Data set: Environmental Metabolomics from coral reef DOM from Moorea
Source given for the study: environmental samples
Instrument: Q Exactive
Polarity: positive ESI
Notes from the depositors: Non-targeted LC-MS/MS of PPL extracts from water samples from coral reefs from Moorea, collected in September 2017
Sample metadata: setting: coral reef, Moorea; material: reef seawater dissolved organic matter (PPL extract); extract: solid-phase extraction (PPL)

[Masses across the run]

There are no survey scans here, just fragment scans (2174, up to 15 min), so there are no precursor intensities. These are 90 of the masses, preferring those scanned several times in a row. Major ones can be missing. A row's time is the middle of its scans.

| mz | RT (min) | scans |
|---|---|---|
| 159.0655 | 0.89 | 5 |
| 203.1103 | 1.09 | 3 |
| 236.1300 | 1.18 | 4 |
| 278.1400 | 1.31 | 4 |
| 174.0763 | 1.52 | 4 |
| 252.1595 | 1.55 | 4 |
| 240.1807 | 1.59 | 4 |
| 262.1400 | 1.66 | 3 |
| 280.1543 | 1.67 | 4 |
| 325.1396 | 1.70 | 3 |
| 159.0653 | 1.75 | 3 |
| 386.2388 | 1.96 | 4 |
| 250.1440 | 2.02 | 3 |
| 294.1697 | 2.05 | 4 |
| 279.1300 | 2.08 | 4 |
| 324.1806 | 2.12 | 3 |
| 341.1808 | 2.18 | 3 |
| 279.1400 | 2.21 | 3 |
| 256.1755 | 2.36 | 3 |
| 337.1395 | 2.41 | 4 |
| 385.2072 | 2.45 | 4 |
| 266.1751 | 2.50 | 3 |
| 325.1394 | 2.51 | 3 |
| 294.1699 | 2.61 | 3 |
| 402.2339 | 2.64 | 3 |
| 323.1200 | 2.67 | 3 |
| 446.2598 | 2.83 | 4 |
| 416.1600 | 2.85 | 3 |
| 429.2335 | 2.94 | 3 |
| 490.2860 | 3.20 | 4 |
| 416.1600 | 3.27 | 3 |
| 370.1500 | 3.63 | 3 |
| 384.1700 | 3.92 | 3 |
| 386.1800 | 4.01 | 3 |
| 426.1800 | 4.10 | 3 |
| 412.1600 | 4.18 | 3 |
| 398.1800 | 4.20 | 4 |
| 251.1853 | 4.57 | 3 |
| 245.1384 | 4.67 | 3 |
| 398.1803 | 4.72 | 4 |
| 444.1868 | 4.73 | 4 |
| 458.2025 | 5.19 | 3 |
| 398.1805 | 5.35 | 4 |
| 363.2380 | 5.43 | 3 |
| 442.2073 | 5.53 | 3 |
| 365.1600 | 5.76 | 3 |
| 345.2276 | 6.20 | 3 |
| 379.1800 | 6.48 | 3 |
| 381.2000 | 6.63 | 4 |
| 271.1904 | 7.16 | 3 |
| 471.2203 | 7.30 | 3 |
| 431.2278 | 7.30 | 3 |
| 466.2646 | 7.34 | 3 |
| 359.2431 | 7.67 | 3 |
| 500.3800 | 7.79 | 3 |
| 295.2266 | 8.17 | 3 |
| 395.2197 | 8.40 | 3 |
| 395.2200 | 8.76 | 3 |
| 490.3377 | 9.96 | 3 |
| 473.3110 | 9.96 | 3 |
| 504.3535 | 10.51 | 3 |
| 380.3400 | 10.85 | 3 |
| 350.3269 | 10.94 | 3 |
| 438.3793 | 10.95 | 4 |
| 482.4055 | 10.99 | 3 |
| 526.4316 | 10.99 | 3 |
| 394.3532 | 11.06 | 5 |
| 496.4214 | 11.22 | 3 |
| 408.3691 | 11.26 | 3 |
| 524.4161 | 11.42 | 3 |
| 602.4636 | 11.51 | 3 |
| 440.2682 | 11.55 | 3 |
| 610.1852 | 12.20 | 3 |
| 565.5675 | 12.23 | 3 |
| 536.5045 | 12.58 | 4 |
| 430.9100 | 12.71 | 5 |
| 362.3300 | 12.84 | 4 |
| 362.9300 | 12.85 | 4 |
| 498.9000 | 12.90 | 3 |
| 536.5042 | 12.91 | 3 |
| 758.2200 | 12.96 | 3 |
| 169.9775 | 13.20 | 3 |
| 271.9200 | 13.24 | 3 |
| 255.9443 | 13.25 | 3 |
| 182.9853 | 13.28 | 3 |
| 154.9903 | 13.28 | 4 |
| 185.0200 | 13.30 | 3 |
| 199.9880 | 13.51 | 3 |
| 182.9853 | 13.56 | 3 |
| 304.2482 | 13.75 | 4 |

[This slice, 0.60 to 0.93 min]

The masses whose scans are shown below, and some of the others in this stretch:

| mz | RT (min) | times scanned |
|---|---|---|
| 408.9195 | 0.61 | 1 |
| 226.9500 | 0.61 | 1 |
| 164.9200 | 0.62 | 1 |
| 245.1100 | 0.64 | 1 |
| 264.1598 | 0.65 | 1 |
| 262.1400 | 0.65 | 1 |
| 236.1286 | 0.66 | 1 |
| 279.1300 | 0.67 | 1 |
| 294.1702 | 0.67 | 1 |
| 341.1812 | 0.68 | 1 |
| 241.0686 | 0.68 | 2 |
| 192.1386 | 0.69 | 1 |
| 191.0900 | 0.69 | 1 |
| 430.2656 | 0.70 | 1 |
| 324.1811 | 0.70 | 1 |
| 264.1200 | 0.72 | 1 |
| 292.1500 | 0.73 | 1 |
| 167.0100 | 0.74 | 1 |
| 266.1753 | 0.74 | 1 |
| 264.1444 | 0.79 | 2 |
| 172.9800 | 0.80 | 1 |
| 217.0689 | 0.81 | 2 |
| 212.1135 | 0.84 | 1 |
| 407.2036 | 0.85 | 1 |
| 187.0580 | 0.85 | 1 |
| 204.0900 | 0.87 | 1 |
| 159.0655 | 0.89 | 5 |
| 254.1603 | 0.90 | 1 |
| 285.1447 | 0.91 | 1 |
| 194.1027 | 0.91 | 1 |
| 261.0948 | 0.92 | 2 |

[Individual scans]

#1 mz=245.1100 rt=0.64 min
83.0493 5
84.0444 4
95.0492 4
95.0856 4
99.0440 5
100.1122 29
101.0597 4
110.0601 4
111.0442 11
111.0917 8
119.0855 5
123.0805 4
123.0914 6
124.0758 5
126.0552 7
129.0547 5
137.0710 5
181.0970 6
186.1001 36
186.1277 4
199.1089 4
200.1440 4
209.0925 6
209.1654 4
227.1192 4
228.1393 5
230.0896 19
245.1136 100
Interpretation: By mass alone: 119.0855 C9H11+, 101.0597 C5H9O2+. No formula scored well. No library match.

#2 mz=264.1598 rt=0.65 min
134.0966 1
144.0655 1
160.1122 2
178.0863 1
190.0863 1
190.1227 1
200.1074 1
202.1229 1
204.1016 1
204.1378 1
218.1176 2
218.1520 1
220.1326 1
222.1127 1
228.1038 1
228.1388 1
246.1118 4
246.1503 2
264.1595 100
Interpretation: Composition C15H22NO3+; not identified further.
Peak formulas, by exact mass:
  264.1595: C15H22NO3+ (precursor)
  228.1388: C15H18NO+ loss of 2 H2O
  222.1127: C12H16NO3+ loss of C3H6
  220.1326: C13H18NO2+ loss of C2H4O
  218.1176: C13H16NO2+ loss of C2H6O
  204.1378: C13H18NO+ loss of C2H4O2
  204.1016: C12H14NO2+ loss of C3H8O
  202.1229: C13H16NO+ loss of C2H6O2
  200.1074: C13H14NO+
  190.1227: C12H16NO+ loss of C3H6O2
  190.0863: C11H12NO2+ loss of C4H10O
  178.0863: C10H12NO2+ loss of C5H10O
  160.1122: C11H14N+
  144.0655: C6H10NO3+
  134.0966: C9H12N+

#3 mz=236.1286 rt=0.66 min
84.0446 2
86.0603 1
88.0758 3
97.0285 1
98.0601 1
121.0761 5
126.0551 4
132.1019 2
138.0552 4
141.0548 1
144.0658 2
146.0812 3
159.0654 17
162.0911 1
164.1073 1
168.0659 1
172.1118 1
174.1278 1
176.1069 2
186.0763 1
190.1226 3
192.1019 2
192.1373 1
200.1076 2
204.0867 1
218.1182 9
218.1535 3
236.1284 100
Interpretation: Likely formula C13H17NO3 ([M+H]+, ion C13H18NO3+).
Peak formulas, by exact mass:
  236.1284: C13H18NO3+ (precursor)
  218.1182: C13H16NO2+ loss of H2O
  200.1076: C13H14NO+ loss of 2 H2O
  192.1019: C11H14NO2+ loss of C2H4O
  190.1226: C12H16NO+ loss of CH2O2
  176.1069: C11H14NO+ loss of C2H4O2
  174.1278: C12H16N+ loss of CH2O3
  172.1118: C12H14N+ loss of CH2O2 + H2O
  168.0659: C8H10NO3+ loss of C5H8
  164.1073: C10H14NO+ loss of C3H4O2
  162.0911: C10H12NO+ loss of C3H6O2
  146.0812: C6H12NO3+ loss of C7H6
  144.0658: C6H10NO3+ loss of C7H8
  141.0548: C7H9O3+ loss of C6H9N
  138.0552: C7H8NO2+ loss of C6H10O
  132.1019: C6H14NO2+
  126.0551: C6H8NO2+
  98.0601: C5H8NO+
  97.0285: C5H5O2+
  88.0758: C4H10NO+
  86.0603: C4H8NO+
  84.0446: C4H6NO+

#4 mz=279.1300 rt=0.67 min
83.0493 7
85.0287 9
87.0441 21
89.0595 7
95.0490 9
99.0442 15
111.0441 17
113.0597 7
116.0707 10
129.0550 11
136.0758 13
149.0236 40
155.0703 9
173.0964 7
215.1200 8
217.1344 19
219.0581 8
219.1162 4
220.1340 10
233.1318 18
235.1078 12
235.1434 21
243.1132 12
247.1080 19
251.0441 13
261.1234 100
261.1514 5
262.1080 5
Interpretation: By mass alone: 155.0703 C8H11O3+, 136.0758 C8H10NO+, 129.0550 C6H9O3+, 116.0707 C5H10NO2+, 113.0597 C6H9O2+, 111.0441 C6H7O2+, 99.0442 C5H7O2+, 95.0490 C6H7O+, 89.0595 C4H9O2+, 87.0441 C4H7O2+, 85.0287 C4H5O2+, 83.0493 C5H7O+. No formula scored well. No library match.

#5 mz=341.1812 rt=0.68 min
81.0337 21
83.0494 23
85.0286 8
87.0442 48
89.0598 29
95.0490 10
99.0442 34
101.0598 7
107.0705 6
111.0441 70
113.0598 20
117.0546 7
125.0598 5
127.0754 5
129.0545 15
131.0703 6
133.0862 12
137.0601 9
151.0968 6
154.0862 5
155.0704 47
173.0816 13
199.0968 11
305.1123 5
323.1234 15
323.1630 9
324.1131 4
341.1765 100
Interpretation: Candidate ion formulas, none certain: C14H29O9+ 0.62. The first would be C14H28O9 as [M+H]+. Assuming C14H29O9+: assigned ions: 173.0816 C8H13O4+, 155.0704 C8H11O3+, 151.0968 C6H15O4+, 137.0601 C8H9O2+, 133.0862 C6H13O3+, 131.0703 C6H11O3+, 129.0545 C6H9O3+, 127.0754 C7H11O2+, 125.0598 C7H9O2+, 117.0546 C5H9O3+, 113.0598 C6H9O2+, 111.0441 C6H7O2+, 107.0705 C4H11O3+, 101.0598 C5H9O2+, 99.0442 C5H7O2+, 95.0490 C6H7O+, 89.0598 C4H9O2+, 87.0442 C4H7O2+, 85.0286 C4H5O2+, 83.0494 C5H7O+, 81.0337 C5H5O+. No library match.

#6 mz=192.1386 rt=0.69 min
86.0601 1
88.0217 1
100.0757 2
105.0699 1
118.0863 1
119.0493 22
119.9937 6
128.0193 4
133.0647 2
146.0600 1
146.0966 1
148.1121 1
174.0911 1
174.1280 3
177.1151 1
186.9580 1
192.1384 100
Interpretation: Likely DEET, CCN(CC)C(=O)c1cccc(C)c1 (C12H17NO, [M+H]+).
Peak formulas, by exact mass:
  192.1384: C12H18NO+ (precursor)
  174.1280: C12H16N+ loss of H2O
  133.0647: C9H9O+ loss of C3H9N
  119.0493: C8H7O+ (*C(=O)c1cccc(C)c1)
  100.0757: C5H10NO+ (*C(=O)N(CC)CC)
Chance of each structure for C12H17NO [M+H]+:
  DEET, CCN(CC)C(=O)c1cccc(C)c1, p=0.77
  something else, p=0.23

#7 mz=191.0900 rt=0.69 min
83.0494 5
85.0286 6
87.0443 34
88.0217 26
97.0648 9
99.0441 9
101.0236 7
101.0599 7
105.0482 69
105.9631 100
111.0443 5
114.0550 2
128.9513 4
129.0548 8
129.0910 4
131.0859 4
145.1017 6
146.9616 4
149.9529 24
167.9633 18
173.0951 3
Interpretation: By mass alone: 145.1017 C11H13+, 129.0548 C6H9O3+, 101.0599 C5H9O2+, 101.0236 C4H5O3+, 99.0441 C5H7O2+, 97.0648 C6H9O+, 87.0443 C4H7O2+, 85.0286 C4H5O2+. No formula scored well. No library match.

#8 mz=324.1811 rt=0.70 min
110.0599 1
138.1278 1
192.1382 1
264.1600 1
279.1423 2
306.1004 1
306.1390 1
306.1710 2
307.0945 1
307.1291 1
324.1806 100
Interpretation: Tentative composition C17H26NO5+.
Peak formulas, by exact mass:
  324.1806: C17H26NO5+ (precursor)
  306.1710: C17H24NO4+ loss of H2O
  264.1600: C15H22NO3+ loss of C2H4O2
  192.1382: C12H18NO+
  138.1278: C9H16N+
  110.0599: C6H8NO+

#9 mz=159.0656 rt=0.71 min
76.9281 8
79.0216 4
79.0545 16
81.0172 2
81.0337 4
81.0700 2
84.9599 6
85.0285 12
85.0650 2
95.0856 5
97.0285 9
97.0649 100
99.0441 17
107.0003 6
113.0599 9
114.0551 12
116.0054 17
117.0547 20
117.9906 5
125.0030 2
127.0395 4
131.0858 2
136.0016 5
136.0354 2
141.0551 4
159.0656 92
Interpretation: Likely formula C7H10O4 ([M+H]+, ion C7H11O4+).
Peak formulas, by exact mass:
  159.0656: C7H11O4+ (precursor)
  127.0395: C6H7O3+ loss of CH4O
  117.0547: C5H9O3+ loss of C2H2O
  113.0599: C6H9O2+ loss of CH2O2
  99.0441: C5H7O2+ loss of C2H4O2
  97.0649: C6H9O+ loss of CH2O3
  97.0285: C5H5O2+ loss of C2H6O2
  85.0285: C4H5O2+ loss of C3H6O2
  81.0337: C5H5O+ loss of C2H6O3
  79.0545: C6H7+ loss of CH4O4

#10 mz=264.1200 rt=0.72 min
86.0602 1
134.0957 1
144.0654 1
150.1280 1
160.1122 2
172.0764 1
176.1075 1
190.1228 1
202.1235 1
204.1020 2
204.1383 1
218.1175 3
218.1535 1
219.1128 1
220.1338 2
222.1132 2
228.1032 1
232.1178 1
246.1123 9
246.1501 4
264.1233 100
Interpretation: By mass alone: 150.1280 C10H16N+, 144.0654 C6H10NO3+, 86.0602 C4H8NO+. No formula scored well. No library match.

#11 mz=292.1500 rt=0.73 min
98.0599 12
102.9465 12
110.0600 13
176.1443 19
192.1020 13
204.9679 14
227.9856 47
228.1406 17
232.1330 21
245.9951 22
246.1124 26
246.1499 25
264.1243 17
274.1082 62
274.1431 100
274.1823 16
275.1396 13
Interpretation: By mass alone: 110.0600 C6H8NO+, 98.0599 C5H8NO+. No formula scored well. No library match.

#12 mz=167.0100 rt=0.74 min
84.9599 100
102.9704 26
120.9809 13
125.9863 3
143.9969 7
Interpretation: Likely calcium adduct ion: CaC3H8N2O2Na+.

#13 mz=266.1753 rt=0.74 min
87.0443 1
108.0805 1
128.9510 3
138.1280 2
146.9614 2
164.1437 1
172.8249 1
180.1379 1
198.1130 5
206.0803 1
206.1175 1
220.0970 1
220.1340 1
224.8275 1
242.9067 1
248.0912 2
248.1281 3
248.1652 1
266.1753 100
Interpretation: Tentative composition C15H24NO3+.

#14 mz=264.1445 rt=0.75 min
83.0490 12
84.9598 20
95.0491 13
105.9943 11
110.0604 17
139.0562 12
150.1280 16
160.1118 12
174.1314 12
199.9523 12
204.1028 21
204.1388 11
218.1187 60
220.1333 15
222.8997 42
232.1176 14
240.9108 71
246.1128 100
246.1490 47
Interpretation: Composition C11H22NO6+; not identified further. A better scan would help confirm this.

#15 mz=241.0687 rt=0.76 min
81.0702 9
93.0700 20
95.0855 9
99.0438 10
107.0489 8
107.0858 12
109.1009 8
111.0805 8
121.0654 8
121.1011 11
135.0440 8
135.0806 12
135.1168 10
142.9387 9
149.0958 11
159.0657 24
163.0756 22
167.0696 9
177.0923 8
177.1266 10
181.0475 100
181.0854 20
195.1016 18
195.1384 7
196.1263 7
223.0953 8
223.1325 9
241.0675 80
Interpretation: Tentative composition C9H14NaO6+.
Peak formulas, by exact mass:
  241.0675: C9H14NaO6+ (precursor)
  181.0475: C7H10NaO4+ loss of C2H4O2
  167.0696: C9H11O3+
  159.0657: C7H11O4+ loss of C2H3NaO2
  135.0440: C8H7O2+
  121.0654: C8H9O+
  111.0805: C7H11O+
  107.0489: C7H7O+
  99.0438: C5H7O2+
  95.0855: C7H11+
  93.0700: C7H9+
  81.0702: C6H9+

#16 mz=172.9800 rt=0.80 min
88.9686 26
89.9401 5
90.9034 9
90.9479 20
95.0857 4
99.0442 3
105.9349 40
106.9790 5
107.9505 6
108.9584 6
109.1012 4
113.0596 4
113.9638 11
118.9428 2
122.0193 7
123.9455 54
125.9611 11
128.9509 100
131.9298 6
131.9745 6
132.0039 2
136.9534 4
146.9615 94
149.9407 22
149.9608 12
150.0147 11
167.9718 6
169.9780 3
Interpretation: Reads as inorganic or metal-containing ion.

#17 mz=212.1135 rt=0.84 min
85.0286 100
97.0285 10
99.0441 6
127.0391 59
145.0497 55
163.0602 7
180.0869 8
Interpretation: Tentatively Methyl beta-galactoside, COC1OC(CO)C(O)C(O)C1O or a related isomer (C7H14O6, [M+NH4]+). Class: Organooxygen compounds.
Peak formulas, by exact mass:
  180.0869: C6H14NO5+ loss of CH4O
  163.0602: C6H11O5+
  145.0497: C6H9O4+
  127.0391: C6H7O3+
  99.0441: C5H7O2+
  97.0285: C5H5O2+
  85.0286: C4H5O2+

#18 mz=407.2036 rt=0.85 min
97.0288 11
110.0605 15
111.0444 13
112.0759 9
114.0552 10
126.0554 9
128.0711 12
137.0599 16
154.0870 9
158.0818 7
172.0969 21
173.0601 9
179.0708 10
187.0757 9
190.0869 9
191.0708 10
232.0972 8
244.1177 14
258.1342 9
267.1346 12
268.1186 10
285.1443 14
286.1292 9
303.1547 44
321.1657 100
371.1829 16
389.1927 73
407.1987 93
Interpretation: Mass differences fit H2O to 389.1927, 2 H2O to 371.1829. By mass alone: 172.0969 C8H14NO3+, 158.0818 C7H12NO3+, 137.0599 C8H9O2+, 128.0711 C6H10NO2+, 126.0554 C6H8NO2+, 114.0552 C5H8NO2+, 112.0759 C6H10NO+, 111.0444 C6H7O2+, 110.0605 C6H8NO+, 97.0288 C5H5O2+. Candidate ion formulas, none certain: C17H31N2O9+ 0.16. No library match.

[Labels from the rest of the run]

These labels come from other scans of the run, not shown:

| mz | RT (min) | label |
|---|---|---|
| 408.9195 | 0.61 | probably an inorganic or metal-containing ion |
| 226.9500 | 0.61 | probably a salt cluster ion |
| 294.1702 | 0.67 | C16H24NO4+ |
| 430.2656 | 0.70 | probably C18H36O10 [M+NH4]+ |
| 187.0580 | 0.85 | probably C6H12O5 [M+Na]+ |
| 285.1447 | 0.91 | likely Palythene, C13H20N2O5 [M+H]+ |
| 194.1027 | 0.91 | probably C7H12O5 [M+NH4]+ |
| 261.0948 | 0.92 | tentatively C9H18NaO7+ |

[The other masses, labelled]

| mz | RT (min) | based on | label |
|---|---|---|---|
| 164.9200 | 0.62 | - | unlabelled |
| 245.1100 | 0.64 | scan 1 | unlabelled |
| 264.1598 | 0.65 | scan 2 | C15H22NO3+ |
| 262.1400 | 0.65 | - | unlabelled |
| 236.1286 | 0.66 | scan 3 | probably C13H17NO3 [M+H]+ |
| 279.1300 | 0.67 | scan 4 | unlabelled |
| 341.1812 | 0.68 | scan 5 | unlabelled |
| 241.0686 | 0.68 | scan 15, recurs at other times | tentatively C9H14NaO6+ (perhaps background, or a peak's tail) |
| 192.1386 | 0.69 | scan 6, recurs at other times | likely DEET, C12H17NO [M+H]+ (perhaps background, or a peak's tail) |
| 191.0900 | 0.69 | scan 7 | unlabelled |
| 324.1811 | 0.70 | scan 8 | tentatively C17H26NO5+ |
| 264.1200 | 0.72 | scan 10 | unlabelled |
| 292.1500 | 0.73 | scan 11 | unlabelled |
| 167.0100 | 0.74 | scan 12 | probably a calcium adduct ion |
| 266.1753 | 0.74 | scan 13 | tentatively C15H24NO3+ |
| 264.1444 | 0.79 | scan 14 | probably C11H22NO6+ |
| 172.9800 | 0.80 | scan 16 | probably an inorganic or metal-containing ion |
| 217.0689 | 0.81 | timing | probably [M+Na]+ of the molecule that gives 212.1135 (tentatively Methyl beta-galactoside or an isomer) |
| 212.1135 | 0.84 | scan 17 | tentatively Methyl beta-galactoside or an isomer, C7H14O6 [M+NH4]+ |
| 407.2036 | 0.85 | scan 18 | unlabelled |
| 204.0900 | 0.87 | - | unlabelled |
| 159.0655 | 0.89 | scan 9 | probably C7H10O4 [M+H]+ |
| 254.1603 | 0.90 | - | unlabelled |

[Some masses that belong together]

- At 0.84 min, 2 masses probably come from one molecule, tentatively Methyl beta-galactoside or an isomer (C7H14O6): 212.1135 [M+NH4]+ and 217.0689 [M+Na]+.